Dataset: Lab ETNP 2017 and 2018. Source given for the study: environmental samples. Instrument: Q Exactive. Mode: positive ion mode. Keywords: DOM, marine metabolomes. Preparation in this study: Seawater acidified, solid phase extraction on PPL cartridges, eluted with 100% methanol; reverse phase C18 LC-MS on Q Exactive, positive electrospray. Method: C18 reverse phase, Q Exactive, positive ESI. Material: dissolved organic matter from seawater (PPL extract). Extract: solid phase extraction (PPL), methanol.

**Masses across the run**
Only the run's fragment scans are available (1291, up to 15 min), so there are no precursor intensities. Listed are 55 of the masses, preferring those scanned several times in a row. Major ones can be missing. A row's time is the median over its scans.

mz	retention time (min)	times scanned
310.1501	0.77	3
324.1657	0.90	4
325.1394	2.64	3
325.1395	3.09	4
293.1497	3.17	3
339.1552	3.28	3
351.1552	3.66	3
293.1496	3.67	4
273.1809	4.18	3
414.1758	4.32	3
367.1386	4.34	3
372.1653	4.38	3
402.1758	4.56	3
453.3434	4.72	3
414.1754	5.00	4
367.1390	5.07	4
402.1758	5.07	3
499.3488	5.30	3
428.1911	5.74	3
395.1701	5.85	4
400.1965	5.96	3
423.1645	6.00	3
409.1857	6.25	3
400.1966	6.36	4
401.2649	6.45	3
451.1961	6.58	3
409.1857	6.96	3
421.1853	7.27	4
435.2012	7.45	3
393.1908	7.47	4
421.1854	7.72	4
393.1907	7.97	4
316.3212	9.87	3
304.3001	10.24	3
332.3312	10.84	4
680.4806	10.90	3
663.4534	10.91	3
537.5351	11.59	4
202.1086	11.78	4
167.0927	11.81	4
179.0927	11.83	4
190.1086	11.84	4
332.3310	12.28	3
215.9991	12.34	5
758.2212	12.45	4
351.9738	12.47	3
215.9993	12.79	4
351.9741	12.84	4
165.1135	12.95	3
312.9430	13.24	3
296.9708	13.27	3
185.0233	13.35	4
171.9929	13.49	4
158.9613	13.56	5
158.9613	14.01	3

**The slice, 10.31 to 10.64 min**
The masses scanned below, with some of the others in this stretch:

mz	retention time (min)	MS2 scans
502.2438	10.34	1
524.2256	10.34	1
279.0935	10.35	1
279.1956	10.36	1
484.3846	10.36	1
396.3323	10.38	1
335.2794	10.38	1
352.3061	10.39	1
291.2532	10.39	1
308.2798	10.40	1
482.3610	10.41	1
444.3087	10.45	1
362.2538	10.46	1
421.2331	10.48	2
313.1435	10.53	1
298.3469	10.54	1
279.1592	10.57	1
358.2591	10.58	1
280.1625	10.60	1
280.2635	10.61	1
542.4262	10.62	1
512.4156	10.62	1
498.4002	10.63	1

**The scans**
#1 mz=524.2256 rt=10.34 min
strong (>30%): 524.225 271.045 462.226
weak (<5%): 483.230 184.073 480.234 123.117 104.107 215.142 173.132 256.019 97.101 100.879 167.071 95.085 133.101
Tentative composition C27H35NNaO8+. Confidence 0.69.
Annotated peaks: 95.085: C7H11+ | 97.101: C7H13+ | 104.107: C5H14NO+ | 123.117: C9H15+ | 133.101: C10H13+ | 167.071: C9H11O3+ | 173.132: C13H17+ | 215.142: C15H19O+ | 271.045: C11H11O8+ | 462.226: C26H33NNaO5+ (CH2O3 lost) | 524.225: C27H35NNaO8+ (precursor)

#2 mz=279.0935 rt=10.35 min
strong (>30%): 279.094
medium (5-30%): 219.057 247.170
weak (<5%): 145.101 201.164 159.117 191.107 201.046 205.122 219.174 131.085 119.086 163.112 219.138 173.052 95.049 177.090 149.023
Ion formula C18H16OP+; adduct and structure open.

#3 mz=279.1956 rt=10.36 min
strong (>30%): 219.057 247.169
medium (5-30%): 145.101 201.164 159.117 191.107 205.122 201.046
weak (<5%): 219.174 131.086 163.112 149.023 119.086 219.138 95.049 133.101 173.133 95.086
Ion formula C17H27O3+; adduct and structure open. Confidence 1.00.
Annotated peaks: 145.101: C11H13+ | 159.117: C12H15+ | 191.107: C12H15O2+ (C5H12O lost) | 201.164: C15H21+ (C2H6O3 lost) | 205.122: C13H17O2+ (C4H10O lost) | 219.174: C15H23O+ (C2H4O2 lost) | 247.169: C16H23O2+ (CH4O lost)

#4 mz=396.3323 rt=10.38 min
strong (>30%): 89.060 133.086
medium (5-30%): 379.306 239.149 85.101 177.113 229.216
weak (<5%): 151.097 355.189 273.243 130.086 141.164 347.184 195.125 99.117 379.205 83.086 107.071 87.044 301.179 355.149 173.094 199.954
[M+NH4]+ of C20H42O6; a weak lead is 2-[2-[2-[2-(2-decoxyethoxy)ethoxy]ethoxy]ethoxy]ethanol, CCCCCCCCCCOCCOCCOCCOCCOCCO or something close to it. Confidence 0.51. Likely class: Organooxygen compounds.
Annotated peaks: 85.101: C6H13+ | 89.060: C4H9O2+ | 133.086: C6H13O3+ | 151.097: C6H15O4+ | 177.113: C8H17O4+ | 239.149: C10H23O6+ | 379.306: C20H43O6+ (NH3 lost)

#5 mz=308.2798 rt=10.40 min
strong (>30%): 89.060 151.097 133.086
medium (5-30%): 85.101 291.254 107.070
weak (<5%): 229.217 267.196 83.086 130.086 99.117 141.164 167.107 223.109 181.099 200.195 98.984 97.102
[M+NH4]+ of C16H34O4; a weak lead is 2-[2-(2-decoxyethoxy)ethoxy]ethanol, CCCCCCCCCCOCCOCCOCCO or something close to it. Confidence 0.56. Likely class: Organooxygen compounds.
Annotated peaks: 85.101: C6H13+ | 107.070: C4H11O3+ | 151.097: C6H15O4+ | 291.254: C16H35O4+ (NH3 lost)

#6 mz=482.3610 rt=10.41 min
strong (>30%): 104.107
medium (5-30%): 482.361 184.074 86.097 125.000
Probably LPC O-16:0, C24H52NO6P, as [M+H]+. Confidence 0.84.
Annotated peaks: 86.097: C5H12N+ | 104.107: C5H14NO+ | 125.000: C2H6O4P+ | 184.074: C5H15NO4P+ | 482.361: C24H53NO6P+ (precursor)

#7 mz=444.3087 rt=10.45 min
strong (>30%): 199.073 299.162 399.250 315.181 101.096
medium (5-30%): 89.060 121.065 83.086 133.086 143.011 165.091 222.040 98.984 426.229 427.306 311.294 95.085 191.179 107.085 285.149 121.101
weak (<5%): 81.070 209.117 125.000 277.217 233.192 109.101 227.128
Tentative composition C20H47NO7P+. A better scan would help confirm this. Confidence 0.83.
Annotated peaks: 81.070: C6H9+ | 83.086: C6H11+ | 89.060: C4H9O2+ | 95.085: C7H11+ | 98.984: H4O4P+ | 101.096: C6H13O+ | 107.085: C8H11+ | 121.065: C8H9O+ | 121.101: C9H13+ | 125.000: C2H6O4P+ | 133.086: C6H13O3+ | 143.011: C2H8O5P+ | 165.091: C10H13O2+ | 191.179: C14H23+ | 199.073: C6H16O5P+ | 209.117: C12H17O3+ | 277.217: C18H29O2+ | 299.162: C12H28O6P+ | 399.250: C18H40O7P+ (C2H7N lost)

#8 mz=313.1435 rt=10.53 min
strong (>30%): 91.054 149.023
Likely Benzyl butyl phthalate, CCCCOC(=O)c1ccccc1C(=O)OCc1ccccc1 or a close isomer (C19H20O4, [M+H]+). Confidence 0.86. Likely class: Benzene and substituted derivatives.
Annotated peaks: 91.054: C7H7+ | 149.023: C8H5O3+

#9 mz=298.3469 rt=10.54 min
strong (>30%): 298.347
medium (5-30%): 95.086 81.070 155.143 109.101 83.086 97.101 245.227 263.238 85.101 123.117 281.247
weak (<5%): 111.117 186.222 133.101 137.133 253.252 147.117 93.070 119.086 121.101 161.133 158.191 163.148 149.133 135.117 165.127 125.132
Tentative composition C20H44N+.

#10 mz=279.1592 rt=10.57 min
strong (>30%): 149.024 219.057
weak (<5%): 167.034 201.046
Likely Dibutyl phthalate, CCCCOC(=O)c1ccccc1C(=O)OCCCC or a close isomer (C16H22O4, [M+H]+). Confidence 0.81. Likely class: Benzene and substituted derivatives.
Annotated peaks: 149.024: C8H5O3+

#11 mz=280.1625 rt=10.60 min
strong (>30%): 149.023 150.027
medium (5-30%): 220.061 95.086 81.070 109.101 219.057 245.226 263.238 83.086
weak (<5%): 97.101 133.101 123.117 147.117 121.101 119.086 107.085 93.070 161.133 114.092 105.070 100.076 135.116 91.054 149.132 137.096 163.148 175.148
C16H23O4+; most likely C16H22O4 as [M+H]+. No structure assigned. Confidence 0.79. Likely class: Benzene and substituted derivatives. The selected precursor is its M+1 isotope peak.

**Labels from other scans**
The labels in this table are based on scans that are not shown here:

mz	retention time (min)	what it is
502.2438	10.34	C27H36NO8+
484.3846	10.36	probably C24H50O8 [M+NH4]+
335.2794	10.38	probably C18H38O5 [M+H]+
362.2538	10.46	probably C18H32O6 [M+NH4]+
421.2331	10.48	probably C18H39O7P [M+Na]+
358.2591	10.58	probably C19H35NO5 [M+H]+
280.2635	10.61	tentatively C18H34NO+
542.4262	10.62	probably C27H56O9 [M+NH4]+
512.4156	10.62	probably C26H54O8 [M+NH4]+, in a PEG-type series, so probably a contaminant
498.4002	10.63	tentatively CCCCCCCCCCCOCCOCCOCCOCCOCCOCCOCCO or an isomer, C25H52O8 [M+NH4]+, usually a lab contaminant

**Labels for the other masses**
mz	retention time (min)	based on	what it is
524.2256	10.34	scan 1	tentatively C27H35NNaO8+
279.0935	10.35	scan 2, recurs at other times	probably C18H16OP+ (perhaps background, or a peak's tail)
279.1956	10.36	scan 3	C17H27O3+
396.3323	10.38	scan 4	tentatively 2-[2-[2-[2-(2-decoxyethoxy)ethoxy]ethoxy]ethoxy]ethanol or an isomer, C20H42O6 [M+NH4]+, usually a lab contaminant
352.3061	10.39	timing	probably [M+NH4]+ of the molecule that gives 335.2794 (C18H38O5)
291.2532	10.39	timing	probably [M+H]+ of the molecule that gives 308.2798 (tentatively 2-[2-(2-decoxyethoxy)ethoxy]ethanol or an isomer), usually a lab contaminant
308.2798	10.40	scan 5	tentatively 2-[2-(2-decoxyethoxy)ethoxy]ethanol or an isomer, C16H34O4 [M+NH4]+, usually a lab contaminant
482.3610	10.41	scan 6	likely LPC O-16:0, C24H52NO6P [M+H]+
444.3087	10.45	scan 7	tentatively C20H47NO7P+
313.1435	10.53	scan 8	likely Benzyl butyl phthalate or an isomer, C19H20O4 [M+H]+, usually a lab contaminant
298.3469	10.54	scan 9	tentatively C20H44N+
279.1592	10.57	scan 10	likely Dibutyl phthalate or an isomer, C16H22O4 [M+H]+, usually a lab contaminant
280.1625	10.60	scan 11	perhaps an isotope peak of C16H23O4+

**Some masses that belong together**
- At 10.38 min, 2 masses probably come from one molecule, C18H38O5: 335.2794 [M+H]+ and 352.3061 [M+NH4]+.
- At 10.40 min, 2 masses probably come from one molecule, tentatively 2-[2-(2-decoxyethoxy)ethoxy]ethanol or an isomer (C16H34O4), usually a lab contaminant: 308.2798 [M+NH4]+ and 291.2532 [M+H]+.